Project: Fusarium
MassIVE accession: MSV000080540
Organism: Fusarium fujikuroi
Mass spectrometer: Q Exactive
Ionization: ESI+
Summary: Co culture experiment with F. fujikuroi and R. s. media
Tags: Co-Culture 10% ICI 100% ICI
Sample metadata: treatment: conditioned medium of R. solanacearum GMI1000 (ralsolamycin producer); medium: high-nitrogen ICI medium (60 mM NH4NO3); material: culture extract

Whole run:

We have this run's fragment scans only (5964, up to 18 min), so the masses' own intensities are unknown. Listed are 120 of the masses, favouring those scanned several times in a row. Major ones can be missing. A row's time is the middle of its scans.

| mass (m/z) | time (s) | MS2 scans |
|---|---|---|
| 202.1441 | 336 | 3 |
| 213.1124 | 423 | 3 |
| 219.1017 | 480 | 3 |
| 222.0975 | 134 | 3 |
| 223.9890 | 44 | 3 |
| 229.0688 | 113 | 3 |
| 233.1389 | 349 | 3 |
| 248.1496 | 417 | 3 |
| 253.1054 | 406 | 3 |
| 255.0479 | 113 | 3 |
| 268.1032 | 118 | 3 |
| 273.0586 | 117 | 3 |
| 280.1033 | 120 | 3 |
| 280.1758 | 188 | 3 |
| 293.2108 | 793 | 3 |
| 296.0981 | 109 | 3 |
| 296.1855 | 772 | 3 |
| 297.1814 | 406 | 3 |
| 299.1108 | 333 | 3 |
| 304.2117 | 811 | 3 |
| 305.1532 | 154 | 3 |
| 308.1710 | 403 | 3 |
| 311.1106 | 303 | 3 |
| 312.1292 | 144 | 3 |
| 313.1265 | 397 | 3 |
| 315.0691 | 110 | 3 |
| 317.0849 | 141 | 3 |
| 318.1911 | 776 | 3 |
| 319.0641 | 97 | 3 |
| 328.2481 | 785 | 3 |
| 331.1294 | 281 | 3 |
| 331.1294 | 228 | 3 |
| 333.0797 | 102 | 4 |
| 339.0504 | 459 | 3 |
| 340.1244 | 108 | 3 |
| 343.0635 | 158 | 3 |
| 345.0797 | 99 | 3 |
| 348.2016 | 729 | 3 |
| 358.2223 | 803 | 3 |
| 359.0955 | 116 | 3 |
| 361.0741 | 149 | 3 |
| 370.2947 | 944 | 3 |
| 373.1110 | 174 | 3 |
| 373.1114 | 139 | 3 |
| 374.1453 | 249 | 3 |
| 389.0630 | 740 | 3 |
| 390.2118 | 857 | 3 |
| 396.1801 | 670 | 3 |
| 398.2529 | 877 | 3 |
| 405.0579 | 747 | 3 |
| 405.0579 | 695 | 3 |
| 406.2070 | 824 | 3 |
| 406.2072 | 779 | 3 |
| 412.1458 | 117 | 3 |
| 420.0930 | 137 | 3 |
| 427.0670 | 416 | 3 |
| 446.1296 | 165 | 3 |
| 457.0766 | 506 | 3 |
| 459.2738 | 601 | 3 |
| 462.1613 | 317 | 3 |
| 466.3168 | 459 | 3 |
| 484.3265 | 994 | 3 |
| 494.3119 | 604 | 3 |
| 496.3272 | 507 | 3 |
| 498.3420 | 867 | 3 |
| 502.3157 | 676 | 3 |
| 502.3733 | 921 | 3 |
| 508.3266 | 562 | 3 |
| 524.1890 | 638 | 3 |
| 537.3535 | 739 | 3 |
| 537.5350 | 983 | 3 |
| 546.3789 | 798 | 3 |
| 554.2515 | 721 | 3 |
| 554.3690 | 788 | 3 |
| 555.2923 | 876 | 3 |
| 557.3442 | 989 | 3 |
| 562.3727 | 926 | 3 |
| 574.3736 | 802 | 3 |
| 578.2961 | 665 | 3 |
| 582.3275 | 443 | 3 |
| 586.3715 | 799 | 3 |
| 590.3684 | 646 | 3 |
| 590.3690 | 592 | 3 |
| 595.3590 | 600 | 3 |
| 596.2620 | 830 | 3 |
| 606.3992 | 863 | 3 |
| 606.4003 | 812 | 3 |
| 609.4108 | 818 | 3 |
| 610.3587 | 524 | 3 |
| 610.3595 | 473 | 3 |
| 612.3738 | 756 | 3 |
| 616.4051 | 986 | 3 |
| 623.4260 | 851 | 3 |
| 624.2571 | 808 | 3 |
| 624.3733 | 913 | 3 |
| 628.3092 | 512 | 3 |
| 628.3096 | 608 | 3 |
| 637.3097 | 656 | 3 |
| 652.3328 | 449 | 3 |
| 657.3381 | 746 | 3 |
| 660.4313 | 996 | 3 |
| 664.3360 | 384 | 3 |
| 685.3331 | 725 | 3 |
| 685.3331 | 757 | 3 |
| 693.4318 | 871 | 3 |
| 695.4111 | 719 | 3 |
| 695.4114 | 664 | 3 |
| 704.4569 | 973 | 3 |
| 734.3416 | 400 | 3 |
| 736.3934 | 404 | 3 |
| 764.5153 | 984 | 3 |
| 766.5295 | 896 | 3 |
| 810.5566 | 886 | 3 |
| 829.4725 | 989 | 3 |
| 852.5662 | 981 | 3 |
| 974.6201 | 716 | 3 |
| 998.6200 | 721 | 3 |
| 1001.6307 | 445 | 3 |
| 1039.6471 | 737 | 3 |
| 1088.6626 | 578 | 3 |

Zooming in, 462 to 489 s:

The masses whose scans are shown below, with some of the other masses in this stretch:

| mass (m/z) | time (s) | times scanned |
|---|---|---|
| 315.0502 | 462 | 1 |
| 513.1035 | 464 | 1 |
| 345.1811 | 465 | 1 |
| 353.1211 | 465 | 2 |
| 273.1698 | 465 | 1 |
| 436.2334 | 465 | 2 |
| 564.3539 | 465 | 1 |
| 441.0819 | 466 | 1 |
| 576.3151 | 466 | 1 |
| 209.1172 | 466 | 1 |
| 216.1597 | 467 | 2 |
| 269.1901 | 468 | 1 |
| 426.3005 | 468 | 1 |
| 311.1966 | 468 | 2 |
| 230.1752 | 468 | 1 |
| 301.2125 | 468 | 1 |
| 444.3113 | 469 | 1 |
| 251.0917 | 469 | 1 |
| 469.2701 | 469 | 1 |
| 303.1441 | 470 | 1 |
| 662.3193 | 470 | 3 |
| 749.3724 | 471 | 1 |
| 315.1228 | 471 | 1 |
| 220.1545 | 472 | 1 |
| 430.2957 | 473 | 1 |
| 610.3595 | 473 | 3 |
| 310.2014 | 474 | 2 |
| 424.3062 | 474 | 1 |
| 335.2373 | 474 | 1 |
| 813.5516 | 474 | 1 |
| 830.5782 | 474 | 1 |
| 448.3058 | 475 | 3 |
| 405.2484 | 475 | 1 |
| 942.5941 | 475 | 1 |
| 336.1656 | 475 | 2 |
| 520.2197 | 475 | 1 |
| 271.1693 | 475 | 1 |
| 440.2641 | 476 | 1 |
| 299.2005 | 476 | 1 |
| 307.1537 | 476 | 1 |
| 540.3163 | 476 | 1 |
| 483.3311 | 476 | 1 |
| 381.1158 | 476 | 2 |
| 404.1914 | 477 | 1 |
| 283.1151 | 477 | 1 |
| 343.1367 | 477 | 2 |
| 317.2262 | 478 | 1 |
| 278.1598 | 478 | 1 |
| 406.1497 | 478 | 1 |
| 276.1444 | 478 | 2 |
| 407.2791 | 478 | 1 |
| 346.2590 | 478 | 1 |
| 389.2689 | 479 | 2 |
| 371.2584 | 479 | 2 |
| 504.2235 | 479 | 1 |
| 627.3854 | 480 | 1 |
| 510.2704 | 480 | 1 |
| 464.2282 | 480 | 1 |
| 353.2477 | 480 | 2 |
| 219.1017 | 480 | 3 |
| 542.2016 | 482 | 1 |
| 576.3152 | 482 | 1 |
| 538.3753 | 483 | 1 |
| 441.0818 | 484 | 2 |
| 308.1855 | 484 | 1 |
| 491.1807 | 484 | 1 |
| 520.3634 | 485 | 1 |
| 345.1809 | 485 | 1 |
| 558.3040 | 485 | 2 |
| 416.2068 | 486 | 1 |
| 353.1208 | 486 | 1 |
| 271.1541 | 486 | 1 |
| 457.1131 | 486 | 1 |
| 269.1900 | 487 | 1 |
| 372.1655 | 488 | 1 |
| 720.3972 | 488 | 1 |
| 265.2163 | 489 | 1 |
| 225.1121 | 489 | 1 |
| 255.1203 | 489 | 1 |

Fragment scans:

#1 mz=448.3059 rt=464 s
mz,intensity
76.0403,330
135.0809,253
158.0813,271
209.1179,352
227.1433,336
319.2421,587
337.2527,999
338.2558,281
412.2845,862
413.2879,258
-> Ion formula C26H42NO5+; adduct and structure open. Class: Steroids and steroid derivatives.
Assigned peaks:
  76.0403 C2H6NO2+
  135.0809 C9H11O+
  158.0813 C7H12NO3+
  209.1179 C12H17O3+
  227.1433 C16H19O+
  319.2421 C24H31+
  337.2527 C24H33O+
  412.2845 C26H38NO3+ (loss of 2 H2O)

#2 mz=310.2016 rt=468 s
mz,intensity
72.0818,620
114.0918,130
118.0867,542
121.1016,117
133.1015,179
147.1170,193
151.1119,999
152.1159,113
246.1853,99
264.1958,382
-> Ion C17H28NO4+, likely [M+H]+ of C17H27NO4; structure open. Class: Carboxylic acids and derivatives.
Assigned peaks:
  72.0818 C4H10N+
  114.0918 C6H12NO+ (loss of C11H16O3)
  118.0867 C5H12NO2+ (loss of C12H16O2)
  121.1016 C9H13+ (loss of C8H15NO4)
  133.1015 C10H13+ (loss of C7H15NO4)
  147.1170 C11H15+ (loss of C6H13NO4)
  151.1119 C10H15O+ (loss of C7H13NO3)
  246.1853 C16H24NO+ (loss of CH2O2 + H2O)
  264.1958 C16H26NO2+ (loss of CH2O2)
Ranked candidates for C17H27NO4 [M+H]+:
  CCC=CCC1C(=O)CCC1CC(=O)NC(C(=O)O)C(C)C (in silico), p=0.14
  none of these, p=0.86

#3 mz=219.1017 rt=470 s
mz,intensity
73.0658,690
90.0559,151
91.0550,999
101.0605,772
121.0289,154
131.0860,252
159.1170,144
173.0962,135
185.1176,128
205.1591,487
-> Ion formula C13H15O3+; adduct and structure open.
Assigned peaks:
  73.0658 C4H9O+ (loss of C9H6O2)
  91.0550 C7H7+ (loss of C6H8O3)
  101.0605 C5H9O2+ (loss of C8H6O)
  121.0289 C7H5O2+ (loss of C6H10O)
  131.0860 C10H11+ (loss of C3H4O3)
  173.0962 C12H13O+ (loss of CH2O2)

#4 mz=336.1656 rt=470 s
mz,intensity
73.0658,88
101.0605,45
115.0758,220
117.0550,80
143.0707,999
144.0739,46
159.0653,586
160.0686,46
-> Ion C14H26NO8+, likely [M+NH4]+ of C14H22O8; structure open.
Assigned peaks:
  73.0658 C4H9O+
  101.0605 C5H9O2+
  115.0758 C6H11O2+
  117.0550 C5H9O3+
  159.0653 C7H11O4+ (loss of C7H15NO4)

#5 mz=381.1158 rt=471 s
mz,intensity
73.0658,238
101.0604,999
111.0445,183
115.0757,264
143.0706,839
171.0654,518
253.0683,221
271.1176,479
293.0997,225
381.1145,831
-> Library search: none. Candidate ion formulas, none certain: C16H22NaO9+ 0.34. Low-mass fragments fit 115.0757 C6H11O2+, 111.0445 C6H7O2+, 101.0604 C5H9O2+.

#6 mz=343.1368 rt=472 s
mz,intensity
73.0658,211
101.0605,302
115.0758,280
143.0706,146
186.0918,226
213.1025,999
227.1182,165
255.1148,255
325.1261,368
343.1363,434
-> Tentative composition C14H24NaO8+. This ion alone may not settle the call.

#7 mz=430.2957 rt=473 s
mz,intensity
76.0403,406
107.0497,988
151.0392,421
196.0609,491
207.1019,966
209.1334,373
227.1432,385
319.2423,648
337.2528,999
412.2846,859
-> Ion formula C26H40NO4+; adduct and structure open.
Assigned peaks:
  76.0403 C2H6NO2+
  107.0497 C7H7O+
  151.0392 C8H7O3+
  196.0609 C9H10NO4+
  207.1019 C12H15O3+
  209.1334 C16H17+
  227.1432 C16H19O+
  319.2423 C24H31+
  337.2528 C24H33O+ (loss of C2H7NO3)
  412.2846 C26H38NO3+ (loss of H2O)

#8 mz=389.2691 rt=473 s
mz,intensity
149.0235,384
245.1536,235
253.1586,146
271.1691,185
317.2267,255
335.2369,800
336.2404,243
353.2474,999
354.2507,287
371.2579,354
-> Ion formula C24H37O4+; adduct and structure open. Class: Steroids and steroid derivatives.
Assigned peaks:
  149.0235 C8H5O3+
  245.1536 C16H21O2+ (loss of C8H16O2)
  271.1691 C18H23O2+ (loss of C6H14O2)
  317.2267 C24H29+
  335.2369 C24H31O+ (loss of 3 H2O)
  353.2474 C24H33O2+ (loss of 2 H2O)
  371.2579 C24H35O3+ (loss of H2O)

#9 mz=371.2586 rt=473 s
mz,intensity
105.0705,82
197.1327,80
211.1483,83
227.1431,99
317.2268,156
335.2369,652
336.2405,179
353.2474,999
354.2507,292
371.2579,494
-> Ion formula C24H35O3+; adduct and structure open. Class: Steroids and steroid derivatives.
Assigned peaks:
  105.0705 C8H9+
  197.1327 C15H17+ (loss of C9H18O3)
  211.1483 C16H19+ (loss of C8H16O3)
  227.1431 C16H19O+ (loss of C8H16O2)
  317.2268 C24H29+ (loss of 3 H2O)
  335.2369 C24H31O+ (loss of 2 H2O)
  353.2474 C24H33O2+ (loss of H2O)
  371.2579 precursor

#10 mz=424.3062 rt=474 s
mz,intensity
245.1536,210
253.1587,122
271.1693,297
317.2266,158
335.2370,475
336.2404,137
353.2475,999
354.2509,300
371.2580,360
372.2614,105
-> [M+NH4]+ of C24H38O5; best candidate, uncertain: 7-Ketodeoxycholic acid, CC(CCC(=O)O)C1CCC2C3C(=O)CC4CC(O)CCC4(C)C3CC(O)C12C. Class: Steroids and steroid derivatives.
Assigned peaks:
  335.2370 C24H31O+
  353.2475 C24H33O2+
  371.2580 C24H35O3+ (loss of 2 H2O + NH3)
Ranked candidates for C24H38O5 [M+NH4]+:
  7-Ketodeoxycholic acid, CC(CCC(=O)O)C1CCC2C3C(=O)CC4CC(O)CCC4(C)C3CC(O)C12C, p=0.66
  none of these, p=0.34

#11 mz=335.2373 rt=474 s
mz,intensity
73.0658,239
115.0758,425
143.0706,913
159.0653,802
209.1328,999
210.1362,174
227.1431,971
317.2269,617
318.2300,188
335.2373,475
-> Ion formula C24H31O+; adduct and structure open. Possibly formed in the source.
Assigned peaks:
  73.0658 C4H9O+
  209.1328 C16H17+ (loss of C8H14O)
  227.1431 C16H19O+ (loss of C8H12)
  317.2269 C24H29+ (loss of H2O)
  335.2373 precursor

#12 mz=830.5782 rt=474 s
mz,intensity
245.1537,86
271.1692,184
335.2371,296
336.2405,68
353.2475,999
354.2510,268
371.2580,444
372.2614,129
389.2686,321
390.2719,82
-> Elutes with scan 10, and together they fit one molecule, C24H38O5, as [M+NH4]+ there and [2M+NH4]+ here. The ion is then C48H80NO10+.
Assigned peaks:
  245.1537 C16H21O2+
  271.1692 C18H23O2+
  335.2371 C24H31O+
  353.2475 C24H33O2+
  371.2580 C24H35O3+
  389.2686 C24H37O4+

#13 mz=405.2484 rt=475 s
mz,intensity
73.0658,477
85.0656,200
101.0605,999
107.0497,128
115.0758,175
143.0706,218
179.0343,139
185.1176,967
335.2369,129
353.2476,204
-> Tentative composition C20H37O8+.
Assigned peaks:
  73.0658 C4H9O+
  85.0656 C5H9O+
  101.0605 C5H9O2+
  107.0497 C7H7O+
  115.0758 C6H11O2+
  179.0343 C9H7O4+
  185.1176 C10H17O3+

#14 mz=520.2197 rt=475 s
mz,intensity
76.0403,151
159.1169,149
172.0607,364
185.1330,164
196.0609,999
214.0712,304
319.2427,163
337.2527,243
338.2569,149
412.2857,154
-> Tentative composition C26H34NO10+. This scan alone may not settle the call.
Assigned peaks:
  76.0403 C2H6NO2+
  159.1169 C12H15+
  172.0607 C7H10NO4+
  185.1330 C14H17+
  196.0609 C9H10NO4+
  214.0712 C9H12NO5+

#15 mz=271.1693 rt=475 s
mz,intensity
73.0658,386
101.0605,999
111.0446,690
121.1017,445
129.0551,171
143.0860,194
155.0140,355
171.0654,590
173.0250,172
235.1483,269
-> Ion C18H23O2+, likely [M+H]+ of C18H22O2; structure open.
Assigned peaks:
  73.0658 C4H9O+ (loss of C14H14O)
  101.0605 C5H9O2+ (loss of C13H14)
  111.0446 C6H7O2+ (loss of C12H16)
  121.1017 C9H13+ (loss of C9H10O2)
  143.0860 C11H11+ (loss of C7H12O2)
  235.1483 C18H19+ (loss of 2 H2O)

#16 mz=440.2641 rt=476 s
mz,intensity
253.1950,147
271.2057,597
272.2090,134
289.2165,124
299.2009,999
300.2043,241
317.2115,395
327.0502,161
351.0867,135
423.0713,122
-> Ion C23H38NO7+, likely [M+NH4]+ of C23H34O7; structure open.
Assigned peaks:
  271.2057 C19H27O+ (loss of C4H11NO6)
  289.2165 C19H29O2+ (loss of C4H9NO5)
  299.2009 C20H27O2+
  317.2115 C20H29O3+ (loss of C3H9NO4)

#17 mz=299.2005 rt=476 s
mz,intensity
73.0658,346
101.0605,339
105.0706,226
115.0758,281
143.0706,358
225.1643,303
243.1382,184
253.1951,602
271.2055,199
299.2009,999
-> Tentative composition C20H27O2+.
Assigned peaks:
  73.0658 C4H9O+
  101.0605 C5H9O2+ (loss of C15H18)
  105.0706 C8H9+ (loss of C12H18O2)
  115.0758 C6H11O2+ (loss of C14H16)
  225.1643 C17H21+ (loss of C3H6O2)
  243.1382 C16H19O2+ (loss of C4H8)
  253.1951 C19H25+ (loss of CH2O2)
  271.2055 C19H27O+ (loss of CO)
  299.2009 precursor

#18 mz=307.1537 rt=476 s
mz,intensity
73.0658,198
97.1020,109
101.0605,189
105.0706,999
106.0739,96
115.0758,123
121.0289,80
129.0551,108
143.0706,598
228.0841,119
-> Tentative composition C17H23O5+.
Assigned peaks:
  73.0658 C4H9O+
  97.1020 C7H13+
  101.0605 C5H9O2+
  105.0706 C8H9+
  115.0758 C6H11O2+ (loss of C11H12O3)
  121.0289 C7H5O2+ (loss of C10H18O3)
  129.0551 C6H9O3+ (loss of C11H14O2)

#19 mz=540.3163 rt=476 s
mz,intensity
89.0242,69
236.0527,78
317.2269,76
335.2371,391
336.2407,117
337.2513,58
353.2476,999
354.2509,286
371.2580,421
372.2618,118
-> Ion C28H46NO9+, likely [M+NH4]+ of C28H42O9; structure open. Some main peaks are unassigned, so the spectrum may be mixed.

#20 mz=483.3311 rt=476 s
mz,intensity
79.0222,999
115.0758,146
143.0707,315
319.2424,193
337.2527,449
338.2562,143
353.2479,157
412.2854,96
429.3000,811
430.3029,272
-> Ion C27H47O7+, likely [M+H]+ of C27H46O7; structure open. Class: Steroids and steroid derivatives.
Assigned peaks:
  115.0758 C6H11O2+
  319.2424 C24H31+
  337.2527 C24H33O+
  353.2479 C24H33O2+
  429.3000 C27H41O4+ (loss of 3 H2O)

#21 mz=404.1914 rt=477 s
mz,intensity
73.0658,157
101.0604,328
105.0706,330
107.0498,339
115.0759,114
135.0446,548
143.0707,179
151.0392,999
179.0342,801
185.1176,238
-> Tentative composition C18H30NO9+.
Assigned peaks:
  73.0658 C4H9O+
  101.0604 C5H9O2+
  105.0706 C8H9+
  107.0498 C7H7O+
  115.0759 C6H11O2+
  135.0446 C8H7O2+
  151.0392 C8H7O3+
  179.0342 C9H7O4+
  185.1176 C10H17O3+

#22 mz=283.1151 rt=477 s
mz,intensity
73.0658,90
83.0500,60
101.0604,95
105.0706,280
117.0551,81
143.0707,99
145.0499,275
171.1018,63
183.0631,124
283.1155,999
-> Ion C12H20NaO6+, likely [M+Na]+ of C12H20O6; structure open. This ion alone may not settle the call.
Assigned peaks:
  73.0658 C4H9O+
  83.0500 C5H7O+
  101.0604 C5H9O2+ (loss of C7H11NaO4)
  105.0706 C8H9+
  117.0551 C5H9O3+ (loss of C7H11NaO3)
  145.0499 C6H9O4+ (loss of C6H11NaO2)
  171.1018 C9H15O3+ (loss of C3H5NaO3)
  183.0631 C7H12NaO4+ (loss of C5H8O2)
  283.1155 precursor

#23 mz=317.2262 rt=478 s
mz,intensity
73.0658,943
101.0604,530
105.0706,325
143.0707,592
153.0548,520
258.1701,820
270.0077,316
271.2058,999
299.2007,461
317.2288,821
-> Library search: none. No formula scored well. Low-mass fragments fit 105.0706 C8H9+, 101.0604 C5H9O2+.

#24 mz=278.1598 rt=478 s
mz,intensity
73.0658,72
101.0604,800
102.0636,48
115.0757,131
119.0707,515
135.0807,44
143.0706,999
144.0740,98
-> Appears at about the same time as scan 22, and together they fit one molecule, C12H20O6, as [M+Na]+ there and [M+NH4]+ here. That would make the ion C12H24NO6+.
Assigned peaks:
  73.0658 C4H9O+
  101.0604 C5H9O2+ (loss of C7H15NO4)
  115.0757 C6H11O2+ (loss of C6H13NO4)
  119.0707 C5H11O3+ (loss of C7H13NO3)
  135.0807 C9H11O+

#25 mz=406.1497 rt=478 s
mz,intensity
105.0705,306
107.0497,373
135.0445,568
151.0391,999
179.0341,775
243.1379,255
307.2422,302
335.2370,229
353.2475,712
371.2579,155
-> Ion C20H24NO8+, likely [M+NH4]+ of C20H20O8; structure open.
Assigned peaks:
  105.0705 C8H9+
  107.0497 C7H7O+
  135.0445 C8H7O2+
  151.0391 C8H7O3+
  179.0341 C9H7O4+
  243.1379 C16H19O2+ (loss of C4H5NO6)

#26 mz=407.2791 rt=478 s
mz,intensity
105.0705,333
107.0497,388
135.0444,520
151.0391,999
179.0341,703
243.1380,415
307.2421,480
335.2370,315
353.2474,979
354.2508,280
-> [M+H]+ of C24H38O5; a weak lead is 3-alpha-7-beta-12-keto, CC(CCC(=O)O)C1CCC2C3C(O)CC4CC(O)CCC4(C)C3CC(=O)C12C or something close to it. Class: Steroids and steroid derivatives.
Assigned peaks:
  105.0705 C8H9+
  107.0497 C7H7O+
  135.0444 C8H7O2+
  151.0391 C8H7O3+
  179.0341 C9H7O4+
  307.2421 C23H31+
  335.2370 C24H31O+
  353.2474 C24H33O2+ (loss of 3 H2O)
Ranked candidates for C24H38O5 [M+H]+:
  3-alpha-7-beta-12-keto, CC(CCC(=O)O)C1CCC2C3C(O)CC4CC(O)CCC4(C)C3CC(=O)C12C, p=0.24
  none of these, p=0.76

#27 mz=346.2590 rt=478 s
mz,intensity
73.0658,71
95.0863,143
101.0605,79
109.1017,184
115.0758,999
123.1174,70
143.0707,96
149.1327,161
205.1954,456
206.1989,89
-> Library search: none. Candidate ion formulas, none certain: C18H36NO5+ 0.79. If C18H36NO5+: assigned ions: 205.1954 C15H25+, 149.1327 C11H17+, 123.1174 C9H15+, 115.0758 C6H11O2+, 109.1017 C8H13+, 101.0605 C5H9O2+, 95.0863 C7H11+, 73.0658 C4H9O+.

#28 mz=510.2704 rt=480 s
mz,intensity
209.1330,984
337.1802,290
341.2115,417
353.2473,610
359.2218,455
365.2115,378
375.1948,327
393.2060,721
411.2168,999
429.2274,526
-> Ion C26H40NO9+, likely [M+NH4]+ of C26H36O9; structure open.
Assigned peaks:
  209.1330 C16H17+
  341.2115 C22H29O3+ (loss of C4H11NO6)
  353.2473 C24H33O2+ (loss of C2H7NO7)
  359.2218 C22H31O4+ (loss of C4H9NO5)
  365.2115 C24H29O3+
  393.2060 C25H29O4+
  411.2168 C25H31O5+
  429.2274 C25H33O6+

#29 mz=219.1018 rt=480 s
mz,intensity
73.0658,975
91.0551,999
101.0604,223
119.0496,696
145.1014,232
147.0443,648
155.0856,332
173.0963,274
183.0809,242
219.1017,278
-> Ion formula C13H15O3+; adduct and structure open.
Assigned peaks:
  73.0658 C4H9O+ (loss of C9H6O2)
  91.0551 C7H7+ (loss of C6H8O3)
  101.0604 C5H9O2+ (loss of C8H6O)
  119.0496 C8H7O+ (loss of C5H8O2)
  145.1014 C11H13+ (loss of C2H2O3)
  147.0443 C9H7O2+ (loss of C4H8O)
  155.0856 C12H11+ (loss of CH2O2 + H2O)
  173.0963 C12H13O+ (loss of CH2O2)
  183.0809 C13H11O+ (loss of 2 H2O)
  219.1017 precursor

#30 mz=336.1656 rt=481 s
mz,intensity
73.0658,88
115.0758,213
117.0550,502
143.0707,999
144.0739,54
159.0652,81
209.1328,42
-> Ion C14H26NO8+, likely [M+NH4]+ of C14H22O8; structure open.
Assigned peaks:
  73.0658 C4H9O+
  115.0758 C6H11O2+
  117.0550 C5H9O3+
  159.0652 C7H11O4+ (loss of C7H15NO4)

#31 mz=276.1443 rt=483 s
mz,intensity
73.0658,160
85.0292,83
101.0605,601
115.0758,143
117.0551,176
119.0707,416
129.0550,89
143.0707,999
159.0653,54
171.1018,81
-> Ion C12H22NO6+, likely [M+NH4]+ of C12H18O6; structure open.
Assigned peaks:
  73.0658 C4H9O+
  85.0292 C4H5O2+ (loss of C8H17NO4)
  101.0605 C5H9O2+ (loss of C7H13NO4)
  115.0758 C6H11O2+ (loss of C6H11NO4)
  117.0551 C5H9O3+ (loss of C7H13NO3)
  119.0707 C5H11O3+ (loss of C7H11NO3)
  129.0550 C6H9O3+ (loss of C6H13NO3)
  159.0653 C7H11O4+ (loss of C5H11NO2)
  171.1018 C9H15O3+ (loss of C3H7NO3)

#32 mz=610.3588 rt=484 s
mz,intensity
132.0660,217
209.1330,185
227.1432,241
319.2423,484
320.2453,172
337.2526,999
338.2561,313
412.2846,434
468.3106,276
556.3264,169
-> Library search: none. Candidate ion formulas, none certain: C32H52NO10+ 0.68. If C32H52NO10+: peaks explained: 468.3106 C29H42NO4+, 412.2846 C26H38NO3+, 337.2526 C24H33O+, 319.2423 C24H31+, 227.1432 C16H19O+, 209.1330 C16H17+.

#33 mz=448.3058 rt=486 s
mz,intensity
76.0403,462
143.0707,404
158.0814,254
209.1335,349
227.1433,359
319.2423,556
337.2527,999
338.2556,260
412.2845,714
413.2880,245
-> Ion formula C26H42NO5+; adduct and structure open. Class: Steroids and steroid derivatives.
Assigned peaks:
  76.0403 C2H6NO2+
  158.0814 C7H12NO3+
  209.1335 C16H17+
  227.1433 C16H19O+
  319.2423 C24H31+
  337.2527 C24H33O+
  412.2845 C26H38NO3+ (loss of 2 H2O)

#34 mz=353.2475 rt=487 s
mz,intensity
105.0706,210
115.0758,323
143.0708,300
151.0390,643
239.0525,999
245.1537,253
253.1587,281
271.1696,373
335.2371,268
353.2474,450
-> Tentative composition C24H33O2+. This scan alone may not settle the call.
Assigned peaks:
  105.0706 C8H9+
  115.0758 C6H11O2+
  245.1537 C16H21O2+ (loss of C8H12)
  253.1587 C18H21O+ (loss of C6H12O)
  271.1696 C18H23O2+ (loss of C6H10)
  335.2371 C24H31O+ (loss of H2O)
  353.2474 precursor

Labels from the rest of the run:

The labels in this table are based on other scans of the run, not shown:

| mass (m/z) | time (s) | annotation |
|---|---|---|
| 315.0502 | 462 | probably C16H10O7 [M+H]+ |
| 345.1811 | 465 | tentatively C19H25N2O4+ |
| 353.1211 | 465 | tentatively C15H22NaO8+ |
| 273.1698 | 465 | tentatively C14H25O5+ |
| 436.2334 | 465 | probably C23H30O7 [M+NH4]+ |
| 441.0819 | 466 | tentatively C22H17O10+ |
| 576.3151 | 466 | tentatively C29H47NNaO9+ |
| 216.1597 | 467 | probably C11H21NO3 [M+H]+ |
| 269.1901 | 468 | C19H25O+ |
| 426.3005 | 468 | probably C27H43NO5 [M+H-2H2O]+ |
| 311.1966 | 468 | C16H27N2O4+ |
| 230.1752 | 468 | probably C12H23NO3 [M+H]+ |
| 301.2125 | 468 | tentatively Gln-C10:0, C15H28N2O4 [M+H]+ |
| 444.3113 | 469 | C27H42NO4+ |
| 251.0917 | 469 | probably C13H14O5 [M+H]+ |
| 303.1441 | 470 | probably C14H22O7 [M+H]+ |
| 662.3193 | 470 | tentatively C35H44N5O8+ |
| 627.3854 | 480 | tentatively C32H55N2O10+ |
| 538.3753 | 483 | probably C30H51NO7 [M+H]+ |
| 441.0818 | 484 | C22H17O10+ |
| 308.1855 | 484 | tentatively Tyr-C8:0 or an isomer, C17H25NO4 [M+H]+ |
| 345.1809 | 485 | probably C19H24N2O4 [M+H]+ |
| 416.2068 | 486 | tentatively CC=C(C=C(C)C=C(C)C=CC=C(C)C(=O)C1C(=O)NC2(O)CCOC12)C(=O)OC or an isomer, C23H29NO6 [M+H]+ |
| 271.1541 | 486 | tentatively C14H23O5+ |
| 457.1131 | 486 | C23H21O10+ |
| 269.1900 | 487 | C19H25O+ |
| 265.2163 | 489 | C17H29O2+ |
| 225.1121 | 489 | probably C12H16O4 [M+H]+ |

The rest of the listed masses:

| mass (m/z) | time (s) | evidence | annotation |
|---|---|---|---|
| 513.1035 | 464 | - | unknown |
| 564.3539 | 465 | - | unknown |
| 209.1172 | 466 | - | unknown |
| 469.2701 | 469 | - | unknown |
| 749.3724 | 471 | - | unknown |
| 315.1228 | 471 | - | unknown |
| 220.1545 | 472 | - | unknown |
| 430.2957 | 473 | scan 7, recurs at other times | C26H40NO4+ (perhaps background, or a peak's tail) |
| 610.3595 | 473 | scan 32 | unknown |
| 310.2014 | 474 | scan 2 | probably C17H27NO4 [M+H]+ |
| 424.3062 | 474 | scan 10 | tentatively 7-Ketodeoxycholic acid, C24H38O5 [M+NH4]+ |
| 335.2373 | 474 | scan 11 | probably C24H31O+ |
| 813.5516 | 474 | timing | probably [2M+H]+ of the molecule that gives 407.2791 (tentatively 3-alpha-7-beta-12-keto or an isomer) |
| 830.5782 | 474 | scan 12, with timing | probably [2M+NH4]+ of the molecule that gives 407.2791 (tentatively 3-alpha-7-beta-12-keto or an isomer) |
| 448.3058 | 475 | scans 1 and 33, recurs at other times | C26H42NO5+ (perhaps background, or a peak's tail) |
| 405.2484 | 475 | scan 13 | tentatively C20H37O8+ |
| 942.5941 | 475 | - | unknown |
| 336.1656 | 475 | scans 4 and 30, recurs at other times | probably C14H22O8 [M+NH4]+ (perhaps background, or a peak's tail) |
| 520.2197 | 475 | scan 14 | tentatively C26H34NO10+ |
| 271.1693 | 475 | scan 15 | probably C18H22O2 [M+H]+ |
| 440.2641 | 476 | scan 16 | probably C23H34O7 [M+NH4]+ |
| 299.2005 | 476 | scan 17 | tentatively C20H27O2+ |
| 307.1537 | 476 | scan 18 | tentatively C17H23O5+ |
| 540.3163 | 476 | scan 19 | probably C28H42O9 [M+NH4]+ (the spectrum may be mixed) |
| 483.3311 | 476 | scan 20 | probably C27H46O7 [M+H]+ |
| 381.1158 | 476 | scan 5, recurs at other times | unknown (perhaps background, or a peak's tail) |
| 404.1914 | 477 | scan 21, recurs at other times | tentatively C18H30NO9+ (perhaps background, or a peak's tail) |
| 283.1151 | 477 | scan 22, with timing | probably [M+Na]+ of the molecule that gives 278.1598 (C12H20O6) |
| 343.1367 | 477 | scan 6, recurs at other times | tentatively C14H24NaO8+ (perhaps background, or a peak's tail) |
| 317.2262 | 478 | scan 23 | unknown |
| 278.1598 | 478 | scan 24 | probably C12H20O6 [M+NH4]+ |
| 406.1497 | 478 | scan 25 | probably C20H20O8 [M+NH4]+ |
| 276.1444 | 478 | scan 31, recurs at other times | probably C12H18O6 [M+NH4]+ (perhaps background, or a peak's tail) |
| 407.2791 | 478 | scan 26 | tentatively 3-alpha-7-beta-12-keto or an isomer, C24H38O5 [M+H]+ |
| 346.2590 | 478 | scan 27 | unknown |
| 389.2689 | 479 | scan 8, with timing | probably [M+H-H2O]+ of the molecule that gives 407.2791 (tentatively 3-alpha-7-beta-12-keto or an isomer) |
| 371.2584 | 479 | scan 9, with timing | probably [M+H-2H2O]+ of the molecule that gives 407.2791 (tentatively 3-alpha-7-beta-12-keto or an isomer) |
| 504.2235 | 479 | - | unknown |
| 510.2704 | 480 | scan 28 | probably C26H36O9 [M+NH4]+ |
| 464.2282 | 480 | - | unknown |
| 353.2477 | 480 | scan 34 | tentatively C24H33O2+ |
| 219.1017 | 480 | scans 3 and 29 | C13H15O3+ |
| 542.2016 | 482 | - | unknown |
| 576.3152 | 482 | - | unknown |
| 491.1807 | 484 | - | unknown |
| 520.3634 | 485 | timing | probably [M+H-H2O]+ of the molecule that gives 538.3753 (C30H51NO7) |
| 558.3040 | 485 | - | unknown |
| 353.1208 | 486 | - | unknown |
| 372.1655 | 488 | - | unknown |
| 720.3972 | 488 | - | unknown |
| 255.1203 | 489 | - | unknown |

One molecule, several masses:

- At 478 s, 2 masses probably come from one molecule, C12H20O6: 278.1598 [M+NH4]+ and 283.1151 [M+Na]+.
- At 478 s, 5 masses probably come from one molecule, tentatively 3-alpha-7-beta-12-keto or an isomer (C24H38O5): 407.2791 [M+H]+, 389.2689 [M+H-H2O]+, 371.2584 [M+H-2H2O]+, 813.5516 [2M+H]+ and 830.5782 [2M+NH4]+.
- At 483 s, 2 masses probably come from one molecule, C30H51NO7: 538.3753 [M+H]+ and 520.3634 [M+H-H2O]+.